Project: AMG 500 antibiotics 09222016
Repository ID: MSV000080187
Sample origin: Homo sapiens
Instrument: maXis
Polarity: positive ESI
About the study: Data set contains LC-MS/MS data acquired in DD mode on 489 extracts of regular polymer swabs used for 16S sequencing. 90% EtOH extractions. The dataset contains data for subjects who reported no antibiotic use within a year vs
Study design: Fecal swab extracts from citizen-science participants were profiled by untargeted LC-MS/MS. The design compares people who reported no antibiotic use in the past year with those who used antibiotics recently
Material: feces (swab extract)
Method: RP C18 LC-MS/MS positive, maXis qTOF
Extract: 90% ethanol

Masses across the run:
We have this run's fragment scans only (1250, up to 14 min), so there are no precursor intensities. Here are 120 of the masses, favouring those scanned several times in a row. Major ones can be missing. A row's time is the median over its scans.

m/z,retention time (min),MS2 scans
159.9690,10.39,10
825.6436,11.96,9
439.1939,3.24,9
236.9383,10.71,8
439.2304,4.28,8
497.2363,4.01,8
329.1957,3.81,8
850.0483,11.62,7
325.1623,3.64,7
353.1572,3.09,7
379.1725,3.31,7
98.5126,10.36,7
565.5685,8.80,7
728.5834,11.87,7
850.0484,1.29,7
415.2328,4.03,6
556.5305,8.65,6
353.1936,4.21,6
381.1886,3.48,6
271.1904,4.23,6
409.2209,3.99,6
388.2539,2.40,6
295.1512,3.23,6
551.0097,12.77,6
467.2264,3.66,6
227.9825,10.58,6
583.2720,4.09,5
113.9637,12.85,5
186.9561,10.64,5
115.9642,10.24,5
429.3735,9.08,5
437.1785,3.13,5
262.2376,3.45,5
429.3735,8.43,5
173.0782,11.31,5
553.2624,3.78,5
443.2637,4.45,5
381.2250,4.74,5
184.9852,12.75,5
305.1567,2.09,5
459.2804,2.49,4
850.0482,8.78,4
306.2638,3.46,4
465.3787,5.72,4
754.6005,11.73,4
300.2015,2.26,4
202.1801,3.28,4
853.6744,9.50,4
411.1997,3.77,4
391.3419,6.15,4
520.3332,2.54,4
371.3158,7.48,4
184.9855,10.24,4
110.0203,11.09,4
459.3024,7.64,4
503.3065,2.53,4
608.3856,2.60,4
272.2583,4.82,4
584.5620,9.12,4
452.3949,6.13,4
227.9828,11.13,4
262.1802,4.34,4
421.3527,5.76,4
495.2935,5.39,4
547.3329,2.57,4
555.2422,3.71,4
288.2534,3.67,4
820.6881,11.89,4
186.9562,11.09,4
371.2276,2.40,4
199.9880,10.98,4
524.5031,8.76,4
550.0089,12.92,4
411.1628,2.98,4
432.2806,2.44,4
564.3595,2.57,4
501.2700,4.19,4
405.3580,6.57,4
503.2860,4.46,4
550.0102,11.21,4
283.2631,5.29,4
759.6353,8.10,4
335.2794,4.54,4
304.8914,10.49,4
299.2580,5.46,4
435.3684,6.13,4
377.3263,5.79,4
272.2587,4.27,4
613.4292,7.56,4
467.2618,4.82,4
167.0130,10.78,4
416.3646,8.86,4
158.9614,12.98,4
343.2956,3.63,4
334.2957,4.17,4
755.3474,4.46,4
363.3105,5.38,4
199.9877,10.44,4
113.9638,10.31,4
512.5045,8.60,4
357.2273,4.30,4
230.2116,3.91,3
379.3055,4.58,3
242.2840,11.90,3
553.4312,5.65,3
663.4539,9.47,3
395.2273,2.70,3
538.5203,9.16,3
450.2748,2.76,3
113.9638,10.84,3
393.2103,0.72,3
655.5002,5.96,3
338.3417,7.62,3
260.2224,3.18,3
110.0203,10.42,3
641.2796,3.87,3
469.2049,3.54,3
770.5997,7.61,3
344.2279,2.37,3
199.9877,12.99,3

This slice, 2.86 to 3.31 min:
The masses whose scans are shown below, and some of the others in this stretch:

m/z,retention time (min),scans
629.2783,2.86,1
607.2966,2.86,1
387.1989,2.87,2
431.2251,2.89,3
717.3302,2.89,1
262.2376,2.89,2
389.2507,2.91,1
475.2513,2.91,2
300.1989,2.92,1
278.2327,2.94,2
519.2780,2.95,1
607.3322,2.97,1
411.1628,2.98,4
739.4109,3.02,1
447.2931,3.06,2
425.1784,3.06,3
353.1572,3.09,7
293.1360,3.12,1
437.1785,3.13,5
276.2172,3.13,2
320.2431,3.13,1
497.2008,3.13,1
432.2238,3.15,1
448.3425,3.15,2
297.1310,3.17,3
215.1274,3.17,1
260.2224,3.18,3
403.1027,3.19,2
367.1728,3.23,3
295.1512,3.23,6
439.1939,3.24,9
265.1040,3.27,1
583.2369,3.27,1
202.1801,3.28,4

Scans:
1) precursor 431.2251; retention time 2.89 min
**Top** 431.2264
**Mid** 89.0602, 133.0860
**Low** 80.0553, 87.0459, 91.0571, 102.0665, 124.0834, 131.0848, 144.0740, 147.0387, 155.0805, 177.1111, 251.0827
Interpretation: Composition C19H36NaO9+; not identified further. Another ion of the same compound would help confirm this.

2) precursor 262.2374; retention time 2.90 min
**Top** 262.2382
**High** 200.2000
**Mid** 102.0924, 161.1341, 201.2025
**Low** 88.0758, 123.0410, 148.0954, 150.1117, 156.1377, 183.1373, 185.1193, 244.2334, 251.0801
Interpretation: C14H32NO3+; most likely C14H31NO3 as [M+H]+. No structure assigned. This scan alone may not settle the call.
Peaks: 88.0758 = C4H10NO+ loss of C10H22O2; 150.1117 = C6H16NO3+ loss of C8H16; 200.2000 = C12H26NO+ loss of C2H6O2; 262.2382 = C14H32NO3+ precursor

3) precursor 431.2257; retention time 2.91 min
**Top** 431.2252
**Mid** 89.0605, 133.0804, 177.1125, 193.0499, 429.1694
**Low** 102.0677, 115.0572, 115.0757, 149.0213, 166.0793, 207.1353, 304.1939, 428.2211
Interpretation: Best ion formula, uncertain: C19H36NaO9+. Another ion of the same compound would help confirm this.

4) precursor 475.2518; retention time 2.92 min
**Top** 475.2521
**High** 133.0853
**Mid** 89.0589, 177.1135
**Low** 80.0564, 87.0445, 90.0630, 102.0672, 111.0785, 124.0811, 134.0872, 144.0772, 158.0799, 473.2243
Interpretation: C21H40NaO10+; most likely C21H40O10 as [M+Na]+. No structure assigned. Another ion of the same compound would help confirm this.
Peaks: 87.0445 = C4H7O2+; 89.0589 = C4H9O2+; 111.0785 = C5H12NaO+; 133.0853 = C6H13O3+; 475.2521 = C21H40NaO10+ precursor

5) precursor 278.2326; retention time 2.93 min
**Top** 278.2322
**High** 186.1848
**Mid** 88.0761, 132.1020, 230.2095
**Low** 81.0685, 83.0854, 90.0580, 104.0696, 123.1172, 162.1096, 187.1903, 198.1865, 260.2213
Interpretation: C14H32NO4+; most likely C14H31NO4 as [M+H]+. No structure assigned.
Structure candidates for C14H31NO4 [M+H]+, most likely first: 3-[2,3-dihydroxypropyl(octyl)amino]propane-1,2-diol, CCCCCCCCN(CC(O)CO)CC(O)CO: 0.22; CCCCCCCC[N+]([O-])(CCO)CCOCCO (in silico): 0.14; none of these: 0.64
Peaks: 83.0854 = C6H11+; 88.0761 = C4H10NO+ loss of C10H22O3; 104.0696 = C4H10NO2+ loss of C10H22O2; 123.1172 = C9H15+; 132.1020 = C6H14NO2+ loss of C8H18O2; 186.1848 = C11H24NO+ loss of C3H8O3; 260.2213 = C14H30NO3+ loss of H2O; 278.2322 = C14H32NO4+ precursor

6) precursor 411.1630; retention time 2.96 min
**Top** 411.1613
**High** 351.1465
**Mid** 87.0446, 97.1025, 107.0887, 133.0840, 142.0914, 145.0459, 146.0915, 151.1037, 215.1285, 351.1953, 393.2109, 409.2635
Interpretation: Best ion formula, uncertain: C18H28NaO9+. This scan alone may not settle the call.

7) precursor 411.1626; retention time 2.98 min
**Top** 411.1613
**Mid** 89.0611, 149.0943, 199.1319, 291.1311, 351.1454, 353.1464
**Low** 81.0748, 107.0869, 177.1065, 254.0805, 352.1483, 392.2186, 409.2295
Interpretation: Best ion formula, uncertain: C18H28NaO9+. This scan alone may not settle the call.

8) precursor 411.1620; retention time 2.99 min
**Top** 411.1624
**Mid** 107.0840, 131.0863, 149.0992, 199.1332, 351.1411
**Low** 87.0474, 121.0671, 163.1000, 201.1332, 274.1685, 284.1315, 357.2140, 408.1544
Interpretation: Best ion formula, uncertain: C18H28NaO9+. This scan alone may not settle the call.

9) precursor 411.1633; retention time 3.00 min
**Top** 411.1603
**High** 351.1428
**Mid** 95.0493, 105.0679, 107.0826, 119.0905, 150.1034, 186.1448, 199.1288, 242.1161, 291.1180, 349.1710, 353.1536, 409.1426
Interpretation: Best ion formula, uncertain: C18H28NaO9+. This scan alone may not settle the call.

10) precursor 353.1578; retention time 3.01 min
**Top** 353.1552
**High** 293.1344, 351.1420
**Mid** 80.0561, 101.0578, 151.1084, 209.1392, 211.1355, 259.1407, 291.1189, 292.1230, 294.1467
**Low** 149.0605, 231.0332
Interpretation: Best ion formula, uncertain: C16H26NaO7+.
Peaks: 149.0605 = C9H9O2+; 151.1084 = C8H16NaO+; 209.1392 = C9H21O5+ loss of C7H5NaO2; 291.1189 = C14H20NaO5+ loss of C2H6O2; 293.1344 = C14H22NaO5+ loss of C2H4O2; 294.1467 = C16H22O5+•; 353.1552 = C16H26NaO7+ precursor

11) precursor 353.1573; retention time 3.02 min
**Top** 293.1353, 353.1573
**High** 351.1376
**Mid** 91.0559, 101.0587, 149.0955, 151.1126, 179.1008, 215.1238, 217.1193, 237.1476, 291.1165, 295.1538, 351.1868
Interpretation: Best ion formula, uncertain: C16H26NaO7+.
Peaks: 101.0587 = C5H9O2+; 149.0955 = C10H13O+; 151.1126 = C10H15O+; 217.1193 = C12H18NaO2+ loss of C4H8O5; 237.1476 = C14H21O3+ loss of C2H5NaO4; 293.1353 = C14H22NaO5+ loss of C2H4O2; 295.1538 = C16H23O5+; 353.1573 = C16H26NaO7+ precursor

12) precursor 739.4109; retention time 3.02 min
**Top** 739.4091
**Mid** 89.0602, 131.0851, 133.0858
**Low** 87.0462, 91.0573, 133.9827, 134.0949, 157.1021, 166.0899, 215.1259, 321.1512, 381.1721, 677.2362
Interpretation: Best ion formula, uncertain: C33H64NaO16+. Another ion of the same compound would help confirm this.

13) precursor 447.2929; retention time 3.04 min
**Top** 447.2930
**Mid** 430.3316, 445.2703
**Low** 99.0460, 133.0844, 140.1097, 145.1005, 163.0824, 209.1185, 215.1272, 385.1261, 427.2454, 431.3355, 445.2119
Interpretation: Best ion formula, uncertain: C21H44NaO8+. Another ion of the same compound would help confirm this.

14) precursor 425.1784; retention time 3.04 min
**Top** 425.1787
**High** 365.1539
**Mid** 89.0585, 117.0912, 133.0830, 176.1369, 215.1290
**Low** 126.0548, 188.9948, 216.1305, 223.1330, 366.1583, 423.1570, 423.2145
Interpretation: Best ion formula, uncertain: C19H30NaO9+. This scan alone may not settle the call.

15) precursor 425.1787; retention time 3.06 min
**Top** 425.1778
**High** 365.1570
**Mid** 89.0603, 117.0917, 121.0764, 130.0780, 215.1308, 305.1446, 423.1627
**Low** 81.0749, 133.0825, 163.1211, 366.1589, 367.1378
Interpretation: Best ion formula, uncertain: C19H30NaO9+. This scan alone may not settle the call.
Peaks: 89.0603 = C4H9O2+; 117.0917 = C6H13O2+; 130.0780 = C10H10+•; 365.1570 = C17H26NaO7+ loss of C2H4O2; 425.1778 = C19H30NaO9+ precursor

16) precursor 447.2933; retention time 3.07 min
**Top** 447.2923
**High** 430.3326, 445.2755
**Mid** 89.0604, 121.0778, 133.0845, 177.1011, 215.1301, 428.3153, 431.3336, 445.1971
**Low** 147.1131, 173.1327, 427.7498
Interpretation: Best ion formula, uncertain: C21H44NaO8+. Another ion of the same compound would help confirm this.

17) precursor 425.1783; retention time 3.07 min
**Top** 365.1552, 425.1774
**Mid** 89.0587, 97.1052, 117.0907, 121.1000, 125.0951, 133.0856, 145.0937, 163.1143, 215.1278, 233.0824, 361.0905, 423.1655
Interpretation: Best ion formula, uncertain: C19H30NaO9+. This scan alone may not settle the call.
Peaks: 89.0587 = C4H9O2+; 117.0907 = C6H13O2+; 121.1000 = C9H13+; 125.0951 = C8H13O+; 133.0856 = C6H13O3+; 215.1278 = C11H19O4+; 365.1552 = C17H26NaO7+ loss of C2H4O2; 425.1774 = C19H30NaO9+ precursor

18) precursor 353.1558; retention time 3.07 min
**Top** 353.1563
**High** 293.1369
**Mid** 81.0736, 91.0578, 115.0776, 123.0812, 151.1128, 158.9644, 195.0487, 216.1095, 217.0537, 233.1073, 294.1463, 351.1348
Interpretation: Best ion formula, uncertain: C16H26NaO7+. This scan alone may not settle the call.

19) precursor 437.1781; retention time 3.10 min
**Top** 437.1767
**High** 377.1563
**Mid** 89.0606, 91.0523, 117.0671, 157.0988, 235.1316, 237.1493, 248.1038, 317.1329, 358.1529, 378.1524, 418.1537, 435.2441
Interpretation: Best ion formula, uncertain: C20H30NaO9+.

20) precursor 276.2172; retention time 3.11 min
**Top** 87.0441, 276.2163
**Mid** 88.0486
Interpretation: Best ion formula, uncertain: C14H30NO4+. This scan alone may not settle the call.
Peaks: 87.0441 = C4H7O2+ loss of C10H23NO2; 276.2163 = C14H30NO4+ precursor

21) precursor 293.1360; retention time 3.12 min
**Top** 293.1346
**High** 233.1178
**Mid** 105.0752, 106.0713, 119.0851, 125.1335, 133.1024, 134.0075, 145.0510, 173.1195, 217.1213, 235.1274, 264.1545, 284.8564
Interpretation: Best ion formula, uncertain: C14H22NaO5+. This scan alone may not settle the call.

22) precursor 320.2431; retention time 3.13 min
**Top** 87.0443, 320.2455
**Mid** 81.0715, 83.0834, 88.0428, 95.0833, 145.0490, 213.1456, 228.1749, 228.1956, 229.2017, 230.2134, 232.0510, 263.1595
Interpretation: Small ions: 87.0443 C4H7O2+.

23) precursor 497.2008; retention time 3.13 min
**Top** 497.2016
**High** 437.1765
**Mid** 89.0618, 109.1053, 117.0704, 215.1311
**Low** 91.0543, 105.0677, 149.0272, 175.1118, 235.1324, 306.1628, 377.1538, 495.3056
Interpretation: Small ions: 117.0704 C9H9+, 91.0543 C7H7+. Often a marker: 91.0543 (benzyl or tropylium); isomers are possible.

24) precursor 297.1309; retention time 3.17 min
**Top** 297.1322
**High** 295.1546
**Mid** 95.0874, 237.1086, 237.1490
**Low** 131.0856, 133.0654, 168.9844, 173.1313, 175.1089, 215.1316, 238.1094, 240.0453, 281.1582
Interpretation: Best ion formula, uncertain: C13H22NaO6+.

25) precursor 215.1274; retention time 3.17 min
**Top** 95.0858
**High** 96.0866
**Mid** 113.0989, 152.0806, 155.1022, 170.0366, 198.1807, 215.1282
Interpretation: Composition C11H19O4+; not identified further. This scan alone may not settle the call.

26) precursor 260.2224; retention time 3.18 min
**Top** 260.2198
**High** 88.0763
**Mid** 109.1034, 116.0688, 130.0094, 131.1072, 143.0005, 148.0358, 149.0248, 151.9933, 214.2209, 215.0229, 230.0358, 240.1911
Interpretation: Best ion formula, uncertain: C14H30NO3+.

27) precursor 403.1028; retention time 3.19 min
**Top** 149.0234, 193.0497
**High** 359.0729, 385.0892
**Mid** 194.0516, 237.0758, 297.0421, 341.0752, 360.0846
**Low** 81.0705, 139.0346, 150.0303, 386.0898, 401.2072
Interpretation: Tentatively O=C(O)c1ccc(C(=O)OCCOC(=O)c2ccc(C(=O)OCCO)cc2)cc1 (C20H18O9, [M+H]+). Likely class: Benzene and substituted derivatives.
Structure candidates for C20H18O9 [M+H]+, most likely first: O=C(O)c1ccc(C(=O)OCCOC(=O)c2ccc(C(=O)OCCO)cc2)cc1: 0.53; O=C(O)c1ccc(C(=O)OCCOCCOC(=O)c2ccc(C(=O)O)cc2)cc1: 0.03; none of these: 0.44
Peaks: 81.0705 = C6H9+; 149.0234 = C8H5O3+; 193.0497 = C10H9O4+; 237.0758 = C12H13O5+ loss of C8H6O4; 385.0892 = C20H17O8+ loss of H2O

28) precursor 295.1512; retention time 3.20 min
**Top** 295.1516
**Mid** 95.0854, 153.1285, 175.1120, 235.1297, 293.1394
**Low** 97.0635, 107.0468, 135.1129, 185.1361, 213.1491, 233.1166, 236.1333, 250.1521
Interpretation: Best ion formula, uncertain: C14H24NaO5+. This scan alone may not settle the call.

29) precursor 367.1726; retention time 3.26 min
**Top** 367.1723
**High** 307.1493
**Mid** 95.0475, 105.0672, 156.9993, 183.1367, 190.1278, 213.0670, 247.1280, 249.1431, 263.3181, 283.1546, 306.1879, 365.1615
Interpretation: Best ion formula, uncertain: C17H28NaO7+.

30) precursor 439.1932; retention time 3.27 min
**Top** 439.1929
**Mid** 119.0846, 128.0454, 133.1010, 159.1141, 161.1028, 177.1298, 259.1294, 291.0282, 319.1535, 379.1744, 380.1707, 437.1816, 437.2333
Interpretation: Best ion formula, uncertain: C20H32NaO9+.

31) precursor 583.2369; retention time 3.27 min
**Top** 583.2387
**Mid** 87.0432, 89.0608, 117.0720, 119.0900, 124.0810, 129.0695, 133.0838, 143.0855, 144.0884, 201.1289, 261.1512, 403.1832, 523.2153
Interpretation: Best ion formula, uncertain: C26H40NaO13+. This scan alone may not settle the call.

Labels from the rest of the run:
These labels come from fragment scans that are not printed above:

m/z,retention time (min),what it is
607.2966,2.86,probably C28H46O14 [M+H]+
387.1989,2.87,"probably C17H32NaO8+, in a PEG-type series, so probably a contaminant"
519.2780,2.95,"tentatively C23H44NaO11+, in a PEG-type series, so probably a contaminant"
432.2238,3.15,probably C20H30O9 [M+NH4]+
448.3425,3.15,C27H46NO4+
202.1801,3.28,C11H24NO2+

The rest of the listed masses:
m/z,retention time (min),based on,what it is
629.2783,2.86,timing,probably [M+Na]+ of the molecule that gives 607.2966 (C28H46O14)
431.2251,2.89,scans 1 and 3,"probably C19H36NaO9+, in a PEG-type series, so probably a contaminant"
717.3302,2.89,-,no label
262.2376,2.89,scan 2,probably C14H31NO3 [M+H]+
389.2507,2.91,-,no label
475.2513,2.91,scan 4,"probably C21H40O10 [M+Na]+, in a PEG-type series, so probably a contaminant"
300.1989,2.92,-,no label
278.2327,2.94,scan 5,probably C14H31NO4 [M+H]+
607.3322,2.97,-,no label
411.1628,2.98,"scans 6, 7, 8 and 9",tentatively C18H28NaO9+
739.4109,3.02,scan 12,tentatively C33H64NaO16+
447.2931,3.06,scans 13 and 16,tentatively C21H44NaO8+
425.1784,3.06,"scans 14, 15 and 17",tentatively C19H30NaO9+
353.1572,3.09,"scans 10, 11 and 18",tentatively C16H26NaO7+
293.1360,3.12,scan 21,tentatively C14H22NaO5+
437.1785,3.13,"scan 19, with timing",probably [M+Na]+ of the molecule that gives 432.2238 (C20H30O9)
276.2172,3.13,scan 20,tentatively C14H30NO4+
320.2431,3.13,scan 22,no label
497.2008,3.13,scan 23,no label
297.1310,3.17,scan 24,tentatively C13H22NaO6+
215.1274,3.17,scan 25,probably C11H19O4+
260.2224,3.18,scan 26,tentatively C14H30NO3+
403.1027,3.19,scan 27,"tentatively O=C(O)c1ccc(C(=O)OCCOC(=O)c2ccc(C(=O)OCCO)cc2)cc1, C20H18O9 [M+H]+, usually a lab contaminant"
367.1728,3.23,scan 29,tentatively C17H28NaO7+
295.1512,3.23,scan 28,tentatively C14H24NaO5+
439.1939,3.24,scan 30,tentatively C20H32NaO9+
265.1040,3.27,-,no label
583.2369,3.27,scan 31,tentatively C26H40NaO13+

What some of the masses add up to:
- At 2.86 min, 2 masses probably come from one molecule, C28H46O14: 607.2966 [M+H]+ and 629.2783 [M+Na]+.
- At 3.15 min, 2 masses probably come from one molecule, C20H30O9: 432.2238 [M+NH4]+ and 437.1785 [M+Na]+.